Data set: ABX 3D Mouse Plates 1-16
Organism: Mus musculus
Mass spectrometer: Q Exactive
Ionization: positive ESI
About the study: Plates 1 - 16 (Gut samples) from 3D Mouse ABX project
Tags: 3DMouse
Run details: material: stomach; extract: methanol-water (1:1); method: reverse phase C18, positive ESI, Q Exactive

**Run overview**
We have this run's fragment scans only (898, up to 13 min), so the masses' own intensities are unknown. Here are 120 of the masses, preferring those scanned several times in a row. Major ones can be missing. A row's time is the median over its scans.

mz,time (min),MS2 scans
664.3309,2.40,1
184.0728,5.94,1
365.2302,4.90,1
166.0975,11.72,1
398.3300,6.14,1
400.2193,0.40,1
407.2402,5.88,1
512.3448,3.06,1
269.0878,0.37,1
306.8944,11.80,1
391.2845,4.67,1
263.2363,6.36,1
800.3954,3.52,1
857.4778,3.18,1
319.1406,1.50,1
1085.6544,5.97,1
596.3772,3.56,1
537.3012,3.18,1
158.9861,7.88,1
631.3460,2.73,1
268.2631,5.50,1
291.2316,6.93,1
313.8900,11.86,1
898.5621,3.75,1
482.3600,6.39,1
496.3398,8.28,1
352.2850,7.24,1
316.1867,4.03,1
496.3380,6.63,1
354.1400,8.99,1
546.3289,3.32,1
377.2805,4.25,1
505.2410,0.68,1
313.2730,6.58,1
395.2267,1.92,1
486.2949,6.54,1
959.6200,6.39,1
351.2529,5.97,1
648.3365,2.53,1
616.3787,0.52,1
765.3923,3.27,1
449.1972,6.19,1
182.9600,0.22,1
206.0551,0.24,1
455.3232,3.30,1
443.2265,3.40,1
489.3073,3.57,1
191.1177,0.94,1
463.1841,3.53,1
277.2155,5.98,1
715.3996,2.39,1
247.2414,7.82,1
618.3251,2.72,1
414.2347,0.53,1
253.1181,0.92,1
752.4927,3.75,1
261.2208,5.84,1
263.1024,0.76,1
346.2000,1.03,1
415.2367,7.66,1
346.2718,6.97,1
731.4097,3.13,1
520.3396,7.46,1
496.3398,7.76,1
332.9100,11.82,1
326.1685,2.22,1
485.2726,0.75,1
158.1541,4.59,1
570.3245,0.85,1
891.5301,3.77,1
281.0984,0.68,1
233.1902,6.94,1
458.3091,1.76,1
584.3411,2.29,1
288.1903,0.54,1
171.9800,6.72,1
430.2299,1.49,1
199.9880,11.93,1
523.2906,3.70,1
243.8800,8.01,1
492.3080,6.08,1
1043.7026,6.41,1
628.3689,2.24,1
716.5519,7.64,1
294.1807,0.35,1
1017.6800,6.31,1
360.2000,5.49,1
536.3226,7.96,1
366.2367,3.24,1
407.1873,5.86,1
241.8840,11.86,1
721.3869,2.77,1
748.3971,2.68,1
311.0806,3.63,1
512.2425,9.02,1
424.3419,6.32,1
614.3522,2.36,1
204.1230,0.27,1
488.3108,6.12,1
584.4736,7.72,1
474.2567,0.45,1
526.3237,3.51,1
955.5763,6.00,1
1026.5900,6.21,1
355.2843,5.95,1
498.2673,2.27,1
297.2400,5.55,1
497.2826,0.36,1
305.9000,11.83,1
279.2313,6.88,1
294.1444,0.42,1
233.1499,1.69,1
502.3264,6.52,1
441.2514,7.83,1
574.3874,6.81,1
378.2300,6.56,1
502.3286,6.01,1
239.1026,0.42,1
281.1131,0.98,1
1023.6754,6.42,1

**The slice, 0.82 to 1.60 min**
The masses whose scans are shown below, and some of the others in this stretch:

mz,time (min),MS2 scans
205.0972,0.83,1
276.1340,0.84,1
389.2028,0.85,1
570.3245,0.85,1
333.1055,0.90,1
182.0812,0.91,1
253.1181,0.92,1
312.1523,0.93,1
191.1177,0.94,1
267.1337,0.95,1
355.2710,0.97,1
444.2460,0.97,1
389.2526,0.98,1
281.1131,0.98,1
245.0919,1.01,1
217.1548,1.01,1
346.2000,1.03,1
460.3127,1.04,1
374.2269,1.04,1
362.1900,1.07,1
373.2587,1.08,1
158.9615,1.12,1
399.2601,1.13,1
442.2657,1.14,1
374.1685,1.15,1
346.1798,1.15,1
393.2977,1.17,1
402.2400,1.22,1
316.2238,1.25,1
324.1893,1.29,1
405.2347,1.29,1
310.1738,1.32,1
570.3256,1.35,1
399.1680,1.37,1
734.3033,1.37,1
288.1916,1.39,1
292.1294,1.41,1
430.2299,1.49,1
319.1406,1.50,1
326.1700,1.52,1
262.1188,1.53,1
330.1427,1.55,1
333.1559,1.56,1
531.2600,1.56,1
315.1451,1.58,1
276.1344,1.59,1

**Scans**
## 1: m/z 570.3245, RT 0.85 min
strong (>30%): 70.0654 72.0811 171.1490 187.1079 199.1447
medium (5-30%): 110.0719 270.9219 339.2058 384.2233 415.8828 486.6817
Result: C25H44N7O8+; most likely C25H43N7O8 as [M+H]+. No structure assigned. Likely class: Polypeptides.
Ranked candidates for C25H43N7O8 [M+H]+: CC(NC(=O)C1CCCN1C(=O)C(CC(N)=O)NC(=O)C(C)NC(=O)C(NC(=O)C(N)C(C)C)C(C)C)C(=O)O (in silico), p=0.20 | not listed, p=0.80
Fragment ions: 70.0654 = C4H8N+ | 72.0811 = C4H10N+ | 110.0719 = C5H8N3+ | 171.1490 = C9H19N2O+ | 187.1079 = C8H15N2O3+ | 199.1447 = C10H19N2O2+ | 384.2233 = C17H30N5O5+

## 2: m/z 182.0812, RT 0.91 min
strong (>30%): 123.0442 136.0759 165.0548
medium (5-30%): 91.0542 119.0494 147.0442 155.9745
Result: Level 2: Tyrosine | C9H11NO3 | [M+H]+ | NC(Cc1ccc(O)cc1)C(=O)O. Belongs to Organic acids and derivatives / Carboxylic acids and derivatives.
Fragment ions: 91.0542 = C7H7+ loss of C2H5NO3 | 119.0494 = C8H7O+ loss of CH5NO2 | 123.0442 = C7H7O2+ loss of C2H5NO | 136.0759 = C8H10NO+ loss of CH2O2 | 147.0442 = C9H7O2+ loss of H2O + NH3 | 165.0548 = C9H9O3+ loss of NH3

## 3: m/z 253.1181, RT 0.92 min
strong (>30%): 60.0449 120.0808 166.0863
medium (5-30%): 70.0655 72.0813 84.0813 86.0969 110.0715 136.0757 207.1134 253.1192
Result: C12H16N2O4, [M+H]+: Ser-phe or an isomer (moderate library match). C(=O)(NC(Cc1ccccc1)C(=O)O)C(N)CO. (Organic acids and derivatives > Carboxylic acids and derivatives).
Fragment ions: 60.0449 = C2H6NO+ | 70.0655 = C4H8N+ | 72.0813 = C4H10N+ | 84.0813 = C5H10N+ | 86.0969 = C5H12N+ | 120.0808 = C8H10N+ | 136.0757 = C8H10NO+ | 166.0863 = C9H12NO2+ loss of C3H5NO2 | 207.1134 = C11H15N2O2+ loss of CH2O2 | 253.1192 = C12H17N2O4+ (precursor)

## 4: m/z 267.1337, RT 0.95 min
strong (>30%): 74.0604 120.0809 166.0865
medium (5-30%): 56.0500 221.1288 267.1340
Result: C13H18N2O4, seen as [M+H]+. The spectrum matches H-Thr-Phe-OH, CC(O)C(N)C(=O)NC(Cc1ccccc1)C(=O)O (MSI level 2).
Fragment ions: 56.0500 = C3H6N+ | 74.0604 = C3H8NO+ | 120.0809 = C8H10N+ phenylalanine immonium | 166.0865 = C9H12NO2+ (*NC(Cc1ccccc1)C(=O)O) | 221.1288 = C12H17N2O2+ loss of CH2O2 | 267.1340 = C13H19N2O4+ (precursor)

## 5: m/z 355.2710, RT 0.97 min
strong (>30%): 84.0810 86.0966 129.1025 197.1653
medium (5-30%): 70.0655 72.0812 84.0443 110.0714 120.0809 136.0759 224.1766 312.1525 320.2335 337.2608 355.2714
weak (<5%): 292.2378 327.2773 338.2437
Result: C18H35N4O3+; most likely C18H34N4O3 as [M+H]+. No structure assigned.
Fragment ions: 70.0655 = C4H8N+ | 72.0812 = C4H10N+ | 84.0443 = C4H6NO+ | 84.0810 = C5H10N+ | 86.0966 = C5H12N+ | 110.0714 = C5H8N3+ | 120.0809 = C8H10N+ | 129.1025 = C6H13N2O+ | 136.0759 = C8H10NO+ | 197.1653 = C11H21N2O+ | 224.1766 = C12H22N3O+ | 292.2378 = C17H30N3O+ loss of CH5NO2 | 320.2335 = C18H30N3O2+ loss of H2O + NH3 | 337.2608 = C18H33N4O2+ loss of H2O | 338.2437 = C18H32N3O3+ loss of NH3 | 355.2714 = C18H35N4O3+ (precursor)

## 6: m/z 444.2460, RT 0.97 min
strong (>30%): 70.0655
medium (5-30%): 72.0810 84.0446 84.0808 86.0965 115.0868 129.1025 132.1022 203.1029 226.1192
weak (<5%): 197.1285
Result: C19H34N5O7+; most likely C19H33N5O7 as [M+H]+. No structure assigned. Likely class: Polypeptides.
Fragment ions: 70.0655 = C4H8N+ | 72.0810 = C4H10N+ | 84.0446 = C4H6NO+ | 84.0808 = C5H10N+ | 86.0965 = C5H12N+ | 115.0868 = C5H11N2O+ | 129.1025 = C6H13N2O+ | 132.1022 = C6H14NO2+ | 197.1285 = C10H17N2O2+ | 203.1029 = C8H15N2O4+ | 226.1192 = C10H16N3O3+

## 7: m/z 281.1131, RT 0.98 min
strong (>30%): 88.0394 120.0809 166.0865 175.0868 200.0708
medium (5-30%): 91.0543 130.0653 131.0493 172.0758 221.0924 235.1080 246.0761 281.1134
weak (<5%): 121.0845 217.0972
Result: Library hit: Asp-Phe; C13H16N2O5; [M+H]+; NC(CC(=O)O)C(=O)NC(Cc1ccccc1)C(=O)O. Compound class: Organic acids and derivatives / Carboxylic acids and derivatives.
Fragment ions: 88.0394 = C3H6NO2+ | 91.0543 = C7H7+ benzyl/tropylium | 120.0809 = C8H10N+ phenylalanine immonium | 130.0653 = C9H8N+ | 131.0493 = C9H7O+ | 166.0865 = C9H12NO2+ (*NC(Cc1ccccc1)C(=O)O) | 172.0758 = C11H10NO+ | 175.0868 = C10H11N2O+ | 200.0708 = C12H10NO2+ | 217.0972 = C12H13N2O2+ loss of CH2O2 + H2O | 221.0924 = C11H13N2O3+ (*C(N)C(=O)NC(Cc1ccccc1)C(=O)O) | 235.1080 = C12H15N2O3+ loss of CH2O2 | 246.0761 = C13H12NO4+ loss of H2O + NH3 | 281.1134 = C13H17N2O5+ (precursor)

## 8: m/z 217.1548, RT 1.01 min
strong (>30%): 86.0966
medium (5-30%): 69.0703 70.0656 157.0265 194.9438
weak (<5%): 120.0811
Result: C10H21N2O3+; most likely C10H20N2O3 as [M+H]+. No structure assigned. Likely class: Carboxylic acids and derivatives.
Fragment ions: 69.0703 = C5H9+ | 70.0656 = C4H8N+ | 86.0966 = C5H12N+ | 120.0811 = C8H10N+

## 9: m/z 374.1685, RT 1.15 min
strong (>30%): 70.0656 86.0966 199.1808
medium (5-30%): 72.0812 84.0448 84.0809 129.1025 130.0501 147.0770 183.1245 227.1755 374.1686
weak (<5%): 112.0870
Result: Best ion formula, uncertain: C17H25N3NaO5+. Another ion of the same compound would help confirm this.
Fragment ions: 70.0656 = C4H8N+ | 72.0812 = C4H10N+ | 84.0448 = C4H6NO+ | 84.0809 = C5H10N+ | 86.0966 = C5H12N+ | 112.0870 = C5H10N3+ | 129.1025 = C6H13N2O+ | 130.0501 = C5H8NO3+ | 147.0770 = C5H11N2O3+ | 199.1808 = C11H23N2O+ | 227.1755 = C12H23N2O2+ | 374.1686 = C17H25N3NaO5+ (precursor)

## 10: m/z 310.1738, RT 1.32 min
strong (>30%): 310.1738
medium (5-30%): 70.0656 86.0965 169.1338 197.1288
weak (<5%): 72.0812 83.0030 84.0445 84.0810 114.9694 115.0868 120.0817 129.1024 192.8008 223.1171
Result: C13H25N3NaO4+; most likely C13H25N3O4 as [M+Na]+. No structure assigned. This scan alone may not settle the call.
Fragment ions: 70.0656 = C4H8N+ | 72.0812 = C4H10N+ | 84.0445 = C4H6NO+ | 84.0810 = C5H10N+ | 86.0965 = C5H12N+ | 115.0868 = C5H11N2O+ | 120.0817 = C8H10N+ | 129.1024 = C6H13N2O+ | 169.1338 = C9H17N2O+ | 197.1288 = C10H17N2O2+ | 310.1738 = C13H25N3NaO4+ (precursor)

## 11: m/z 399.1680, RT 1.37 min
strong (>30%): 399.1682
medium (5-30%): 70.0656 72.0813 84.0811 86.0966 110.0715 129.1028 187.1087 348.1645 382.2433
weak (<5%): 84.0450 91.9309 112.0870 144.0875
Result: Low-mass fragments fit 129.1028 C6H13N2O+, 112.0870 C5H10N3+, 110.0715 C5H8N3+, 86.0966 C5H12N+, 84.0811 C5H10N+, 84.0450 C4H6NO+, 72.0813 C4H10N+, 70.0656 C4H8N+. Commonly read as 110.0715 (histidine immonium), 86.0966 (leucine or isoleucine immonium), 84.0811 (lysine or pipecolate immonium), though other structures fit.

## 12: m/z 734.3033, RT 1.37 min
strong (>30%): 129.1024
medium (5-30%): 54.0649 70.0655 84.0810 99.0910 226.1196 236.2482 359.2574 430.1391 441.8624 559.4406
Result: C29H48N7O13S+; most likely C29H47N7O13S as [M+H]+. No structure assigned.
Ranked candidates for C29H47N7O13S [M+H]+: CSCCC(NC(=O)C(CC(=O)O)NC(=O)C1CCCN1C(=O)C(CCC(=O)O)NC(=O)C(CCCCN)NC(=O)C(N)CC(=O)O)C(=O)O (in silico), p=0.10 | CSCCC(NC(=O)C(CC(=O)O)NC(=O)C1CCCN1C(=O)C(CCC(=O)O)NC(=O)C(CC(=O)O)NC(=O)C(N)CCCCN)C(=O)O (in silico), p=0.04 | not listed, p=0.86
Fragment ions: 70.0655 = C4H8N+ | 84.0810 = C5H10N+ | 99.0910 = C5H11N2+ | 129.1024 = C6H13N2O+ | 226.1196 = C10H16N3O3+

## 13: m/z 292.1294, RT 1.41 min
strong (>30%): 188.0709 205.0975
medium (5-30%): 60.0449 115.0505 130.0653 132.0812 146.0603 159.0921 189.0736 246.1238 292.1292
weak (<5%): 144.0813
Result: [M+H]+ of C14H17N3O4; probably NC(CO)C(=O)NC(Cc1c[nH]c2ccccc12)C(=O)O or a near isomer. Likely class: Carboxylic acids and derivatives.
Fragment ions: 60.0449 = C2H6NO+ | 115.0505 = C4H7N2O2+ | 130.0653 = C9H8N+ | 132.0812 = C9H10N+ | 144.0813 = C10H10N+ | 146.0603 = C9H8NO+ | 159.0921 = C10H11N2+ | 188.0709 = C11H10NO2+ | 205.0975 = C11H13N2O2+ loss of C3H5NO2 | 246.1238 = C13H16N3O2+ loss of CH2O2 | 292.1292 = C14H18N3O4+ (precursor)

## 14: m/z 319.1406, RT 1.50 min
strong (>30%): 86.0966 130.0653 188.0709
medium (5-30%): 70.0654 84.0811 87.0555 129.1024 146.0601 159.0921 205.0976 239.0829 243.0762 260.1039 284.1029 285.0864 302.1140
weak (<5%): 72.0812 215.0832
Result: [M+H]+ of C15H18N4O4; probably Asn-Trp, NC(=O)CC(N)C(=O)NC(Cc1c[nH]c2ccccc12)C(=O)O or a near isomer. Likely class: Carboxylic acids and derivatives.
Fragment ions: 70.0654 = C4H8N+ | 72.0812 = C4H10N+ | 84.0811 = C5H10N+ | 86.0966 = C5H12N+ | 87.0555 = C3H7N2O+ | 129.1024 = C6H13N2O+ | 130.0653 = C9H8N+ | 146.0601 = C9H8NO+ | 159.0921 = C10H11N2+ | 188.0709 = C11H10NO2+ | 205.0976 = C11H13N2O2+ | 243.0762 = C13H11N2O3+ loss of C2H8N2O | 260.1039 = C13H14N3O3+ loss of C2H5NO | 284.1029 = C15H14N3O3+ loss of H2O + NH3 | 302.1140 = C15H16N3O4+ loss of NH3

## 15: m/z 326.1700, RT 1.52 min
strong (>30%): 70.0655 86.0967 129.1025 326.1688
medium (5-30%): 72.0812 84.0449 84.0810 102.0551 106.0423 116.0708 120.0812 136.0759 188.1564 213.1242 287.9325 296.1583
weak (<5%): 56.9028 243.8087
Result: Best ion formula, uncertain: C13H25N3NaO5+. Another ion of the same compound would help confirm this.
Fragment ions: 70.0655 = C4H8N+ | 72.0812 = C4H10N+ | 84.0449 = C4H6NO+ | 84.0810 = C5H10N+ | 86.0967 = C5H12N+ | 102.0551 = C4H8NO2+ | 106.0423 = C7H6O+• | 116.0708 = C5H10NO2+ | 120.0812 = C8H10N+ | 129.1025 = C6H13N2O+ | 136.0759 = C8H10NO+ | 213.1242 = C10H17N2O3+ | 296.1583 = C12H23N3NaO4+ loss of CH2O | 326.1688 = C13H25N3NaO5+ (precursor)

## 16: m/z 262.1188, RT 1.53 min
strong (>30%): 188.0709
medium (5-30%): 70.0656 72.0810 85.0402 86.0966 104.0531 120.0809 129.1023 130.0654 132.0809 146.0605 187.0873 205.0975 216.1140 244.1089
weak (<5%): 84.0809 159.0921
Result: [M+H]+ of C13H15N3O3; probably Glycyl-tryptophan, NCC(=O)NC(Cc1c[nH]c2ccccc12)C(=O)O or a near isomer. Likely class: Carboxylic acids and derivatives.
Fragment ions: 70.0656 = C4H8N+ | 72.0810 = C4H10N+ | 84.0809 = C5H10N+ | 85.0402 = C3H5N2O+ | 86.0966 = C5H12N+ | 120.0809 = C8H10N+ | 130.0654 = C9H8N+ | 132.0809 = C9H10N+ | 146.0605 = C9H8NO+ | 159.0921 = C10H11N2+ | 187.0873 = C11H11N2O+ loss of C2H5NO2 | 188.0709 = C11H10NO2+ loss of C2H6N2O | 205.0975 = C11H13N2O2+ loss of C2H3NO | 216.1140 = C12H14N3O+ loss of CH2O2 | 244.1089 = C13H14N3O2+ loss of H2O

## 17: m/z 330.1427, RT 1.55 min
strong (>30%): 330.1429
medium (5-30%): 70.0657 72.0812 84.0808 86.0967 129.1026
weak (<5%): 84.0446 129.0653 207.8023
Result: Low-mass fragments fit 129.1026 C6H13N2O+, 129.0653 C5H9N2O2+, 86.0967 C5H12N+, 84.0808 C5H10N+, 84.0446 C4H6NO+, 72.0812 C4H10N+, 70.0657 C4H8N+. Commonly read as 86.0967 (leucine or isoleucine immonium), 84.0808 (lysine or pipecolate immonium), 70.0657 (proline immonium), though other structures fit. Candidate ion formulas, none certain: C10H25N3O7P+ 0.48.

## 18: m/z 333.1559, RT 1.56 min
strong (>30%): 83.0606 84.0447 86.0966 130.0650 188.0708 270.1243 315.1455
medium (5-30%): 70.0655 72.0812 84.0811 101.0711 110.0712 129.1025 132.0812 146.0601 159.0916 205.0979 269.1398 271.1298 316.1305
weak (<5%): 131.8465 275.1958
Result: [M+H]+ of C16H20N4O4; a weak lead is Glutaminyl-tryptophan, NC(=O)CCC(N)C(=O)NC(Cc1c[nH]c2ccccc12)C(=O)O or something close to it. Likely class: Carboxylic acids and derivatives.
Fragment ions: 70.0655 = C4H8N+ | 72.0812 = C4H10N+ | 83.0606 = C4H7N2+ | 84.0447 = C4H6NO+ | 84.0811 = C5H10N+ | 86.0966 = C5H12N+ | 101.0711 = C4H9N2O+ | 110.0712 = C5H8N3+ | 129.1025 = C6H13N2O+ | 130.0650 = C9H8N+ | 132.0812 = C9H10N+ | 146.0601 = C9H8NO+ | 159.0916 = C10H11N2+ | 188.0708 = C11H10NO2+ | 205.0979 = C11H13N2O2+ | 269.1398 = C15H17N4O+ loss of CH2O2 + H2O | 270.1243 = C15H16N3O2+ loss of CH5NO2 | 315.1455 = C16H19N4O3+ loss of H2O | 316.1305 = C16H18N3O4+ loss of NH3

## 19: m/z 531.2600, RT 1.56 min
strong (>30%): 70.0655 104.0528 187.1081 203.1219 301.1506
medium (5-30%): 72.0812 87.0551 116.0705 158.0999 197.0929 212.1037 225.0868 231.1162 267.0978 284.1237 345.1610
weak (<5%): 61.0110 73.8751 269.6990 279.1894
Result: Low-mass fragments fit 116.0705 C5H10NO2+, 87.0551 C3H7N2O+, 72.0812 C4H10N+, 70.0655 C4H8N+. Commonly read as 70.0655 (proline immonium), though other structures fit.

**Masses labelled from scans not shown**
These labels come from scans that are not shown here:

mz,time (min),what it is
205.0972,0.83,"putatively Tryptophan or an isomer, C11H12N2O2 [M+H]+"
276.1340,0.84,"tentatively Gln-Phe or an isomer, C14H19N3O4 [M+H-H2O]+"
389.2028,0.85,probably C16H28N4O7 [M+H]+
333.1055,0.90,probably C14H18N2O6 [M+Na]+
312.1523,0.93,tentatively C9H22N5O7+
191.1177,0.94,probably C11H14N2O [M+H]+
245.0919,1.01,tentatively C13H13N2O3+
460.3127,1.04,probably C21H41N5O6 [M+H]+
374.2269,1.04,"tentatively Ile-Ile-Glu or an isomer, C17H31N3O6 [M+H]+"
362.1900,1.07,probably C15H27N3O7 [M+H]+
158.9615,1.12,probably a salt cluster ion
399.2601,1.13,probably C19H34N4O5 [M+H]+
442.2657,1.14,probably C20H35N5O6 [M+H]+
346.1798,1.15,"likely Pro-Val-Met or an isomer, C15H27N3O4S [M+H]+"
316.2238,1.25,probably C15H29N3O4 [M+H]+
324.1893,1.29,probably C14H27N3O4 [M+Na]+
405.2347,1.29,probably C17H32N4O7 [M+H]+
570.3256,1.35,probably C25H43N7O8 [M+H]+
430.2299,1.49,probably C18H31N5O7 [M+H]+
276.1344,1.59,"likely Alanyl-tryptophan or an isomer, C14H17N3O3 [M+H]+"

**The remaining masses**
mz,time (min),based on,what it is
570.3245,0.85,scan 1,probably C25H43N7O8 [M+H]+
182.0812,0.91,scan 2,"putatively Tyrosine, C9H11NO3 [M+H]+"
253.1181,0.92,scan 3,"tentatively Ser-phe or an isomer, C12H16N2O4 [M+H]+"
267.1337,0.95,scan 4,"putatively H-Thr-Phe-OH, C13H18N2O4 [M+H]+"
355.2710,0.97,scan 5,probably C18H34N4O3 [M+H]+
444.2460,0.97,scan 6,probably C19H33N5O7 [M+H]+
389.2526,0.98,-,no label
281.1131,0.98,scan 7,"putatively Asp-Phe, C13H16N2O5 [M+H]+"
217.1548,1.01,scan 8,probably C10H20N2O3 [M+H]+
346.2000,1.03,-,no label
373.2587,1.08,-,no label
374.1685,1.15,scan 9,tentatively C17H25N3NaO5+
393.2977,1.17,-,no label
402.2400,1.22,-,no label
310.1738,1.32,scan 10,probably C13H25N3O4 [M+Na]+
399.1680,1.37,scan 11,no label
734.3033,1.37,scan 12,probably C29H47N7O13S [M+H]+
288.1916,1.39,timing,probably [M+H]+ of the molecule that gives 310.1738 (C13H25N3O4)
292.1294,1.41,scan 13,"likely NC(CO)C(=O)NC(Cc1c[nH]c2ccccc12)C(=O)O or an isomer, C14H17N3O4 [M+H]+"
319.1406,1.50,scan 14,"likely Asn-Trp or an isomer, C15H18N4O4 [M+H]+"
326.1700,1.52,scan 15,tentatively C13H25N3NaO5+
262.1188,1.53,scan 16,"likely Glycyl-tryptophan or an isomer, C13H15N3O3 [M+H]+"
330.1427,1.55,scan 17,no label
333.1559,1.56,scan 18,"tentatively Glutaminyl-tryptophan or an isomer, C16H20N4O4 [M+H]+"
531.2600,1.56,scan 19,no label
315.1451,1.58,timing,probably [M+H-H2O]+ of the molecule that gives 333.1559 (tentatively Glutaminyl-tryptophan or an isomer)

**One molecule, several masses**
- At 1.32 min, 2 masses probably come from one molecule, C13H25N3O4: 310.1738 [M+Na]+ and 288.1916 [M+H]+.
- At 1.56 min, 2 masses probably come from one molecule, tentatively Glutaminyl-tryptophan or an isomer (C16H20N4O4): 333.1559 [M+H]+ and 315.1451 [M+H-H2O]+.